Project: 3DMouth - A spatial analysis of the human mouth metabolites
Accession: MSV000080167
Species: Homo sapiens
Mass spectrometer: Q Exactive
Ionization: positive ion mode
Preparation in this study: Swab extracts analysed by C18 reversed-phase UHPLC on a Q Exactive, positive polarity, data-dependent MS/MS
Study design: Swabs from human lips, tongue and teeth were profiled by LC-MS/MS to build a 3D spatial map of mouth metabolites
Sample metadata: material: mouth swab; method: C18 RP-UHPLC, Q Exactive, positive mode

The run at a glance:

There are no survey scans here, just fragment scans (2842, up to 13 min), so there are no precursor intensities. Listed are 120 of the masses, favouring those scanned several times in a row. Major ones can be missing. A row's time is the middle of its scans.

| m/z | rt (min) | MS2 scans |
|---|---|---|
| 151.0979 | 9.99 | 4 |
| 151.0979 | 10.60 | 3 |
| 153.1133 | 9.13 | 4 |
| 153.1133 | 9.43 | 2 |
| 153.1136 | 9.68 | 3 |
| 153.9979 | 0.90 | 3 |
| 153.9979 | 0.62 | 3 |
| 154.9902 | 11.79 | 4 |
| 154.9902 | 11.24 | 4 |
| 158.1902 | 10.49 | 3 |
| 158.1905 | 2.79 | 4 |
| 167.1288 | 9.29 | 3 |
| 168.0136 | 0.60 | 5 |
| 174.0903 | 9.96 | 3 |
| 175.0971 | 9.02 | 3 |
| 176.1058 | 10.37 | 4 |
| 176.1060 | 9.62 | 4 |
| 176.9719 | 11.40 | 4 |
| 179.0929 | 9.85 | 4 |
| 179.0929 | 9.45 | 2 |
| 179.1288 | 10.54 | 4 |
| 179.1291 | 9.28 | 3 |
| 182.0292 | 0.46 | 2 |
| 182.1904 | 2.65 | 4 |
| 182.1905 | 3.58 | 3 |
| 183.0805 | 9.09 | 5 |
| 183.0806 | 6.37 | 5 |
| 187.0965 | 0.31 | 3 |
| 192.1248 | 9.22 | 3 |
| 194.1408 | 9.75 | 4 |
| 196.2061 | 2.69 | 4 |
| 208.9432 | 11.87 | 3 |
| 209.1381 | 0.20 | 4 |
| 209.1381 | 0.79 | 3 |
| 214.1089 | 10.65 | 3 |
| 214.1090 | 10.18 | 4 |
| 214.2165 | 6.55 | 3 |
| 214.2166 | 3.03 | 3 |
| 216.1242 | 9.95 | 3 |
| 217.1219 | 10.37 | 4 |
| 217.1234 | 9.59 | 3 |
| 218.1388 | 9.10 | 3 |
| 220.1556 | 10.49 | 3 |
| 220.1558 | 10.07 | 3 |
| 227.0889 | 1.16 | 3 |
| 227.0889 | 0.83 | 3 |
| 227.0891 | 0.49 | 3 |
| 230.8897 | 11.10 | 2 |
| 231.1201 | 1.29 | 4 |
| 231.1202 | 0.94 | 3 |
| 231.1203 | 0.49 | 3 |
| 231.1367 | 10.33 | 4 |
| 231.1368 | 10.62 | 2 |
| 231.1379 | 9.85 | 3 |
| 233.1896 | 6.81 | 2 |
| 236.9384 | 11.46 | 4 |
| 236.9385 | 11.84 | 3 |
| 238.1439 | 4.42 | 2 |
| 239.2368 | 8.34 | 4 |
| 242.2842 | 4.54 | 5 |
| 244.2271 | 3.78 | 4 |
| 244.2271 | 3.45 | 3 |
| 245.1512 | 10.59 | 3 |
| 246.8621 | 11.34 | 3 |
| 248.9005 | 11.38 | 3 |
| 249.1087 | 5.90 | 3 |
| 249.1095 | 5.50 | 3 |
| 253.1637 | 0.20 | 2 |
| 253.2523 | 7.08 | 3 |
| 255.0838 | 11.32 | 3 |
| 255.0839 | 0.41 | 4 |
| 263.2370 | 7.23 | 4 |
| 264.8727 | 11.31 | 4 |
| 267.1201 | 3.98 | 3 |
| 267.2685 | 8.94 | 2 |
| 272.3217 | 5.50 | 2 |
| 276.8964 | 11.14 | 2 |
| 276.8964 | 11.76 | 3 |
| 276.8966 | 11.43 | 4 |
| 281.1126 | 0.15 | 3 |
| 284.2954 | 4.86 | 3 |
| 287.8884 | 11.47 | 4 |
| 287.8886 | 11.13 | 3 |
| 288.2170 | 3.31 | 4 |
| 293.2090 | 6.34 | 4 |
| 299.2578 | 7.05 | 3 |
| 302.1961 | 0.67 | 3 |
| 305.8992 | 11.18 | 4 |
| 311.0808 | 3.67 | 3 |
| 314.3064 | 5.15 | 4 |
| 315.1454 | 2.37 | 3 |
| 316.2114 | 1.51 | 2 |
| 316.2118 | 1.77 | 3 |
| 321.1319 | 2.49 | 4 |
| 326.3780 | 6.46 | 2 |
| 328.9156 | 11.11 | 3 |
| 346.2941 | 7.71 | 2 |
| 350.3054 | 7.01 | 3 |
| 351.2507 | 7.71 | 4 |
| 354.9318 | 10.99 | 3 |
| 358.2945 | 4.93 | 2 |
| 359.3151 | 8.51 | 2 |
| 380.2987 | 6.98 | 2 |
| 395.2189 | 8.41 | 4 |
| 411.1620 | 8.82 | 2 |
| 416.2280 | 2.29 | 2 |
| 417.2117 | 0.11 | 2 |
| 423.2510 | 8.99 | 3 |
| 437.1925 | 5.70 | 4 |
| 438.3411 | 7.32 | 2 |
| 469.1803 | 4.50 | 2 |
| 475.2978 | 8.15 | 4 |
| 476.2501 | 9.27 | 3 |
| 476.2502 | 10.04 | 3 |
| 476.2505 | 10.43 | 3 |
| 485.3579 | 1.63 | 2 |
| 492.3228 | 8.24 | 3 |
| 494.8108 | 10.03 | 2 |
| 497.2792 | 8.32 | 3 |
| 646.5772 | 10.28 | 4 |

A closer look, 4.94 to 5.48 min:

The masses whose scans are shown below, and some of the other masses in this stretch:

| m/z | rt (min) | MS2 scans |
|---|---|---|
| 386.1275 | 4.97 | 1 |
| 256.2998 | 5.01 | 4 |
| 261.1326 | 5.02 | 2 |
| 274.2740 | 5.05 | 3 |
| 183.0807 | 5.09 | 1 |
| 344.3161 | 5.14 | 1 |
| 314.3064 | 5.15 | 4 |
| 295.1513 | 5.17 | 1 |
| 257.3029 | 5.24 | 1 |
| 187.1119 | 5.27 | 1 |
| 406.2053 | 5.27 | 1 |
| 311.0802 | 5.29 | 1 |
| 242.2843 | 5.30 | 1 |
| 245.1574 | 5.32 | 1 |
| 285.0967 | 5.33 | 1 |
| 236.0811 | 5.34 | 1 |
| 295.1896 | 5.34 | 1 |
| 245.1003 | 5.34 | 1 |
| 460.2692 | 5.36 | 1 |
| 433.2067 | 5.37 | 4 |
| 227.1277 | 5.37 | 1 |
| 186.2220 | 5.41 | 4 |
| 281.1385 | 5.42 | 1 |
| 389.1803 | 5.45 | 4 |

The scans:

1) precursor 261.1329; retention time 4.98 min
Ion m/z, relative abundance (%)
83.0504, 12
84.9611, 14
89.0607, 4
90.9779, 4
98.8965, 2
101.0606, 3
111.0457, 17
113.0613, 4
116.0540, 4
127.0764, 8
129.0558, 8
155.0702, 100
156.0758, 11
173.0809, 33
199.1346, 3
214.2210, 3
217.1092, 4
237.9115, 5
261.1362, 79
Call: Reads as magnesium adduct ion (MgC12H19N3O2+).

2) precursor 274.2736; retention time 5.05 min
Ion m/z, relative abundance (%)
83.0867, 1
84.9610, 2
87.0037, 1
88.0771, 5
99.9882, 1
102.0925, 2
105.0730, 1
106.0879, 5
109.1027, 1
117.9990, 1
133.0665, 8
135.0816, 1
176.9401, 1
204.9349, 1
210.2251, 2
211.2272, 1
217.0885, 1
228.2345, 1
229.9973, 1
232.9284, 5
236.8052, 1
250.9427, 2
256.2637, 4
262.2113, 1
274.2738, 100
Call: The ion is C16H36NO2+. This scan alone may not settle the call.

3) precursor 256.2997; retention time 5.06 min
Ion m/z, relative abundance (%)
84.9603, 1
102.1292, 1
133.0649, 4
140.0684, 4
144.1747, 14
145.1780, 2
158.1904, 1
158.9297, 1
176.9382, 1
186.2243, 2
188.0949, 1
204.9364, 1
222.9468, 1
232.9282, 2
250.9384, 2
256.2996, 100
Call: The ion is C17H38N+. This scan alone may not settle the call.
Peak assignments:
  102.1292 C6H16N+
  144.1747 C9H22N+
  158.1904 C10H24N+ (loss of C7H14)
  186.2243 C12H28N+ (loss of C5H10)
  256.2996 precursor

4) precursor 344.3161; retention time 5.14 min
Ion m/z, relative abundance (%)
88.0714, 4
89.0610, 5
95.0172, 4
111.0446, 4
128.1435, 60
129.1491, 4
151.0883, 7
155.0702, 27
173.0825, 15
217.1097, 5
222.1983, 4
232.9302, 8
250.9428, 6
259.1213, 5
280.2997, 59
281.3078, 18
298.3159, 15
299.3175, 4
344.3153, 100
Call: Tentatively CCCCCCCCCCCCCCCCNC(C(=O)O)C(C)O or a related isomer (C20H41NO3, [M+H]+).
Peak assignments:
  111.0446 C6H7O2+
  128.1435 C8H18N+
  280.2997 C19H38N+ (loss of CH2O2 + H2O)
  344.3153 precursor

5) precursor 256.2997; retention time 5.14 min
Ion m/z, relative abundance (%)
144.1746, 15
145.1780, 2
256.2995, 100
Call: The ion is C17H38N+. Class: Organonitrogen compounds.
Peak assignments:
  144.1746 C9H22N+
  256.2995 precursor

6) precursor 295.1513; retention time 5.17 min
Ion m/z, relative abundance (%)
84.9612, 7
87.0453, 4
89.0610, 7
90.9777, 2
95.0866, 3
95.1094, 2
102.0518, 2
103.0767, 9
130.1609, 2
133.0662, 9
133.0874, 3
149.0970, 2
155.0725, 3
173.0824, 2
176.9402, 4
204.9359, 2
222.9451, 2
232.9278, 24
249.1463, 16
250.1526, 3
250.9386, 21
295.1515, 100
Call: Ion formula probably C14H24NaO5+. Another ion of the same compound would help confirm this.

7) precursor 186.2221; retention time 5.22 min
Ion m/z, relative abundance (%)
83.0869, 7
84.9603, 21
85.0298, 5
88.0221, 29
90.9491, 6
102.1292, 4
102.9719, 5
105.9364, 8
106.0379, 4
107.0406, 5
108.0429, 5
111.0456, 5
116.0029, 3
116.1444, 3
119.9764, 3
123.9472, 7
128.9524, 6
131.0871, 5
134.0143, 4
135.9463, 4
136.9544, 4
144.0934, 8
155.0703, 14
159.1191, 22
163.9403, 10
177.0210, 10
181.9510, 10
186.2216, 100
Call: Ion formula probably C12H28N+. This spectrum alone may not be enough to confirm it.

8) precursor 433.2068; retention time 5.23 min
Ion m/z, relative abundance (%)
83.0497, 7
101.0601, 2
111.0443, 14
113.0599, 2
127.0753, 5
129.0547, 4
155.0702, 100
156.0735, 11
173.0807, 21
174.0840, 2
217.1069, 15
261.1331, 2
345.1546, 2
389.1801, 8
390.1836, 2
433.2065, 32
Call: Tentatively 1,4,7,14,17,20-hexaoxacyclohexacosane-8,13,21,26-tetrone, O=C1CCCCC(=O)OCCOCCOC(=O)CCCCC(=O)OCCOCCO1 (C20H32O10, [M+H]+).
Possible structures for C20H32O10 [M+H]+ (probability):
  1,4,7,14,17,20-hexaoxacyclohexacosane-8,13,21,26-tetrone, O=C1CCCCC(=O)OCCOCCOC(=O)CCCCC(=O)OCCOCCO1 0.67
  other 0.33
Peak assignments:
  83.0497 C5H7O+
  111.0443 C6H7O2+
  127.0753 C7H11O2+
  129.0547 C6H9O3+
  155.0702 C8H11O3+
  173.0807 C8H13O4+
  217.1069 C10H17O5+
  389.1801 C18H29O9+ (loss of C2H4O)
  433.2065 precursor

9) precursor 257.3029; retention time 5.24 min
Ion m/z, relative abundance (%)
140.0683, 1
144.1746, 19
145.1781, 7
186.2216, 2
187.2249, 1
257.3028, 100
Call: The ion is C17H38N+. The selected precursor is its M+1 isotope peak.

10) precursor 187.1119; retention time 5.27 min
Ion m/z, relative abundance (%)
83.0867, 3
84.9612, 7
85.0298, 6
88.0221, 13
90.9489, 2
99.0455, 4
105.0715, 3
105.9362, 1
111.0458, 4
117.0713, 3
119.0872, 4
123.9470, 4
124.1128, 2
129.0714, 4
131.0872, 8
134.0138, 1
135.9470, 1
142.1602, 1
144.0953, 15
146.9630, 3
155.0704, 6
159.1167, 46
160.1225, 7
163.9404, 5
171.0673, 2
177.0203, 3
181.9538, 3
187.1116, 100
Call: Ion formula probably C13H15O+. This scan alone may not settle the call.
Peak assignments:
  83.0867 C6H11+
  105.0715 C8H9+ (loss of C5H6O)
  117.0713 C9H9+ (loss of C4H6O)
  119.0872 C9H11+ (loss of C4H4O)
  129.0714 C10H9+ (loss of C3H6O)
  131.0872 C10H11+ (loss of C3H4O)
  159.1167 C12H15+ (loss of CO)
  187.1116 precursor

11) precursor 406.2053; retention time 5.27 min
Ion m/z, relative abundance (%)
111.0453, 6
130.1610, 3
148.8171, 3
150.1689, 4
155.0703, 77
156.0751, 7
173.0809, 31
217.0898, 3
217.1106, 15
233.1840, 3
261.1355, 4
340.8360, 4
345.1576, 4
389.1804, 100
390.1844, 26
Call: Tentatively 1,4,7,14,17-pentaoxacyclotricosane-8,13,18,23-tetrone, O=C1CCCCC(=O)OCCOC(=O)CCCCC(=O)OCCOCCO1 or a related isomer (C18H28O9, [M+NH4]+).
Possible structures for C18H28O9 [M+NH4]+ (probability):
  1,4,7,14,17-pentaoxacyclotricosane-8,13,18,23-tetrone, O=C1CCCCC(=O)OCCOC(=O)CCCCC(=O)OCCOCCO1 0.36
  other 0.64
Peak assignments:
  111.0453 C6H7O2+
  155.0703 C8H11O3+
  173.0809 C8H13O4+
  261.1355 C12H21O6+
  345.1576 C16H25O8+ (loss of C2H7NO)
  389.1804 C18H29O9+ (loss of NH3)

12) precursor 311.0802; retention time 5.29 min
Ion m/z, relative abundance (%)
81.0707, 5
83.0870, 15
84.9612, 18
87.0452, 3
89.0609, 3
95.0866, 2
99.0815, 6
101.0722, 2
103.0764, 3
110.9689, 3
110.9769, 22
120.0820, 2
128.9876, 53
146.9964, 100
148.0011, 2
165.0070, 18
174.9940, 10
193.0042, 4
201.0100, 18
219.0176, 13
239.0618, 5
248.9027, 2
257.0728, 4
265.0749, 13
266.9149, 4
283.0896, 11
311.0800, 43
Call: Neutral losses: CH2O2 to 265.0749. Small ions: 83.0870 C6H11+. Candidate ion formulas, none certain: C12H15N4O4S+ 0.48; C11H21O6P2+ 0.31.

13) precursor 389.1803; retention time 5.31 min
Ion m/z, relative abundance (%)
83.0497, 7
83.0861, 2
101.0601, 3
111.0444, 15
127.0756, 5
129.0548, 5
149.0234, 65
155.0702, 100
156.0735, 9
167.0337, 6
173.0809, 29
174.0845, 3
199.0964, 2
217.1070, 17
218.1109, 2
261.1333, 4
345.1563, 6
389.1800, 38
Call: Tentatively 1,4,7,14,17-pentaoxacyclotricosane-8,13,18,23-tetrone, O=C1CCCCC(=O)OCCOC(=O)CCCCC(=O)OCCOCCO1 (C18H28O9, [M+H]+).
Possible structures for C18H28O9 [M+H]+ (probability):
  1,4,7,14,17-pentaoxacyclotricosane-8,13,18,23-tetrone, O=C1CCCCC(=O)OCCOC(=O)CCCCC(=O)OCCOCCO1 0.65
  other 0.35
Peak assignments:
  83.0497 C5H7O+
  111.0444 C6H7O2+
  127.0756 C7H11O2+
  129.0548 C6H9O3+
  149.0234 C8H5O3+
  155.0702 C8H11O3+
  167.0337 C8H7O4+
  173.0809 C8H13O4+
  217.1070 C10H17O5+
  261.1333 C12H21O6+
  345.1563 C16H25O8+ (loss of C2H4O)
  389.1800 precursor

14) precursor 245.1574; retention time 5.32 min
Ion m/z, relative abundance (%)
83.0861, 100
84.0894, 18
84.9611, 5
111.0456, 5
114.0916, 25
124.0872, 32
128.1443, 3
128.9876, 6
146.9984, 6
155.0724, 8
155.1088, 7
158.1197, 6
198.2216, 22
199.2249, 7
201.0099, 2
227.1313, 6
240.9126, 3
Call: Small ions: 155.1088 C9H15O2+, 83.0861 C6H11+.

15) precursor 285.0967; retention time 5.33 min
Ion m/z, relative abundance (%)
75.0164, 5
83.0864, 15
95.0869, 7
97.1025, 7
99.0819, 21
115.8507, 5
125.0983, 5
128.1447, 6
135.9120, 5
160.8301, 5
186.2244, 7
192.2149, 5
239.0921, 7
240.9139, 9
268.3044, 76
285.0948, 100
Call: Small ions: 125.0983 C8H13O+, 97.1025 C7H13+, 95.0869 C7H11+, 83.0864 C6H11+.

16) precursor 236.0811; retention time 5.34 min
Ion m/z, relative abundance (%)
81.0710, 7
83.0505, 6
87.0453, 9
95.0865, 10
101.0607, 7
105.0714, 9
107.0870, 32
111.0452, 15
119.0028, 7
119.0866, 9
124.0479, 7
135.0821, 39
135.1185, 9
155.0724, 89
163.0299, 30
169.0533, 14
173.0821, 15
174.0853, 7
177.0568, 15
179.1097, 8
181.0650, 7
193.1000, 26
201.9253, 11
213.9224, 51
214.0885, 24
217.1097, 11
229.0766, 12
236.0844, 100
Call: Small ions: 87.0453 C4H7O2+, 81.0710 C6H9+.

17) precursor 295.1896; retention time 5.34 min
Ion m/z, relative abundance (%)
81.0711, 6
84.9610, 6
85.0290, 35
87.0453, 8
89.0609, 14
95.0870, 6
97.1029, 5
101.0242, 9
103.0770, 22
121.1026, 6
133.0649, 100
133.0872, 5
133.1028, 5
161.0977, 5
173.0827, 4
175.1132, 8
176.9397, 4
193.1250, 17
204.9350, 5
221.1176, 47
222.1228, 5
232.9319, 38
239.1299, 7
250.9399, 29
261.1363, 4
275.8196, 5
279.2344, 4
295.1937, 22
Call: Ion formula probably C17H27O4+. This scan alone may not settle the call.
Peak assignments:
  81.0711 C6H9+
  85.0290 C4H5O2+
  87.0453 C4H7O2+
  95.0870 C7H11+
  97.1029 C7H13+
  101.0242 C4H5O3+
  103.0770 C5H11O2+
  121.1026 C9H13+
  133.0649 C9H9O+
  133.1028 C10H13+
  161.0977 C11H13O+
  173.0827 C8H13O4+
  175.1132 C12H15O+
  193.1250 C12H17O2+
  221.1176 C13H17O3+ (loss of C4H10O)
  239.1299 C13H19O4+ (loss of C4H8)
  295.1937 precursor

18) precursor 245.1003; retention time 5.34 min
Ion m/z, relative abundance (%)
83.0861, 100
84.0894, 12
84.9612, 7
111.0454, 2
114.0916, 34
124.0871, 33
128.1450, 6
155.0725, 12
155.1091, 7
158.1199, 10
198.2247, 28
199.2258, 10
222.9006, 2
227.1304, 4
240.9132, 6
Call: Small ions: 158.1199 C8H16NO2+, 155.1091 C9H15O2+, 83.0861 C6H11+.

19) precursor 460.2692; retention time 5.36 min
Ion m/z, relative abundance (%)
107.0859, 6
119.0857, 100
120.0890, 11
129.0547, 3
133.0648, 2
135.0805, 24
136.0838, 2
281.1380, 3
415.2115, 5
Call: Ion formula probably C26H38NO6+. This scan alone may not settle the call.
Peak assignments:
  107.0859 C8H11+
  119.0857 C9H11+
  135.0805 C9H11O+
  415.2115 C24H31O6+ (loss of C2H7N)

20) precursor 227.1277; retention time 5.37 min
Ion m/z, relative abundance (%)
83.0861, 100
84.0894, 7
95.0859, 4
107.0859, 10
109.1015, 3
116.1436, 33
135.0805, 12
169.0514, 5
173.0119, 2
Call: Tentatively 1,6-Bis(acryloyloxy)hexane, C=CC(=O)OCCCCCCOC(=O)C=C (C12H18O4, [M+H]+).
Possible structures for C12H18O4 [M+H]+ (probability):
  1,6-Bis(acryloyloxy)hexane, C=CC(=O)OCCCCCCOC(=O)C=C 0.60
  other 0.40
Peak assignments:
  83.0861 C6H11+
  107.0859 C8H11+
  135.0805 C9H11O+ (loss of C3H8O3)
  169.0514 C8H9O4+ (loss of C4H10)

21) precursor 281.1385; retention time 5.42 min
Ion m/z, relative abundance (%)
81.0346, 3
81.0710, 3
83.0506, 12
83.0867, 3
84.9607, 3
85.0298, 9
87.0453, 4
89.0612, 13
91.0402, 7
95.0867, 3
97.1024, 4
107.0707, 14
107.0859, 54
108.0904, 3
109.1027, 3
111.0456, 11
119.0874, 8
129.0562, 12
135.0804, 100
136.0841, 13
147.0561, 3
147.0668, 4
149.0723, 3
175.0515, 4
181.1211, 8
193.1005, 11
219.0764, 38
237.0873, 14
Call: The ion is C15H21O5+.
Possible structures for C15H22O6 [M+H-H2O]+ (probability):
  Cc1ccc(C2OC(CO)C(O)C(C(O)CO)O2)cc1C 0.09
  Cc1ccc(C2OCC(O)C(C(O)C(O)CO)O2)c(C)c1 0.05
  other 0.86
Peak assignments:
  83.0506 C5H7O+
  85.0298 C4H5O2+
  87.0453 C4H7O2+
  89.0612 C4H9O2+
  91.0402 C3H7O3+
  107.0707 C4H11O3+
  107.0859 C8H11+
  111.0456 C6H7O2+
  119.0874 C9H11+
  129.0562 C6H9O3+
  135.0804 C9H11O+

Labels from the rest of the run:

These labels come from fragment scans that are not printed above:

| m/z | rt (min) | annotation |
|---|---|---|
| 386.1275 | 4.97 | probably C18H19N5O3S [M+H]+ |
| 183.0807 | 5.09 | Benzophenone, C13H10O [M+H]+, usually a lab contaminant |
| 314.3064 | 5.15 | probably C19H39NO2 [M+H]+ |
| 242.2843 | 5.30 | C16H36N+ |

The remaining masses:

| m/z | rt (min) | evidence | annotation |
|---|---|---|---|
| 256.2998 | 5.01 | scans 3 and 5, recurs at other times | probably C17H38N+ (perhaps background, or a peak's tail) |
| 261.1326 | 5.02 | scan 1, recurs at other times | probably a magnesium adduct ion (perhaps background, or a peak's tail) |
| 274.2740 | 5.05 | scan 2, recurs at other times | probably C16H36NO2+ (perhaps background, or a peak's tail) |
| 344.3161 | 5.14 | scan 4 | tentatively CCCCCCCCCCCCCCCCNC(C(=O)O)C(C)O or an isomer, C20H41NO3 [M+H]+ |
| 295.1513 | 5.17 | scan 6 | tentatively C14H24NaO5+ |
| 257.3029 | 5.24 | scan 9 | perhaps an isotope peak of C17H38N+ |
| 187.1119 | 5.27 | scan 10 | tentatively C13H15O+ |
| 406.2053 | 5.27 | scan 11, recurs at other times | tentatively 1,4,7,14,17-pentaoxacyclotricosane-8,13,18,23-tetrone or an isomer, C18H28O9 [M+NH4]+, usually a lab contaminant (perhaps background, or a peak's tail) |
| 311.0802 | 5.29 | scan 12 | unassigned |
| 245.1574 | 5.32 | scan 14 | unassigned |
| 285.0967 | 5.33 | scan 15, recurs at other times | unassigned (perhaps background, or a peak's tail) |
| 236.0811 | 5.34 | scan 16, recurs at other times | unassigned (perhaps background, or a peak's tail) |
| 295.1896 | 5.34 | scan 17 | tentatively C17H27O4+ |
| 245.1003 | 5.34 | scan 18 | unassigned |
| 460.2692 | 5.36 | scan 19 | tentatively C26H38NO6+ |
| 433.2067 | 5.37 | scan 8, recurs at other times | tentatively 1,4,7,14,17,20-hexaoxacyclohexacosane-8,13,21,26-tetrone, C20H32O10 [M+H]+, usually a lab contaminant (perhaps background, or a peak's tail) |
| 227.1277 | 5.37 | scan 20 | tentatively 1,6-Bis(acryloyloxy)hexane, C12H18O4 [M+H]+, usually a lab contaminant |
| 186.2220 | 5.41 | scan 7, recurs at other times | tentatively C12H28N+ (perhaps background, or a peak's tail) |
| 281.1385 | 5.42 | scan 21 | C15H21O5+ |
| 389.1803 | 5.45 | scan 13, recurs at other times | tentatively 1,4,7,14,17-pentaoxacyclotricosane-8,13,18,23-tetrone, C18H28O9 [M+H]+, usually a lab contaminant (perhaps background, or a peak's tail) |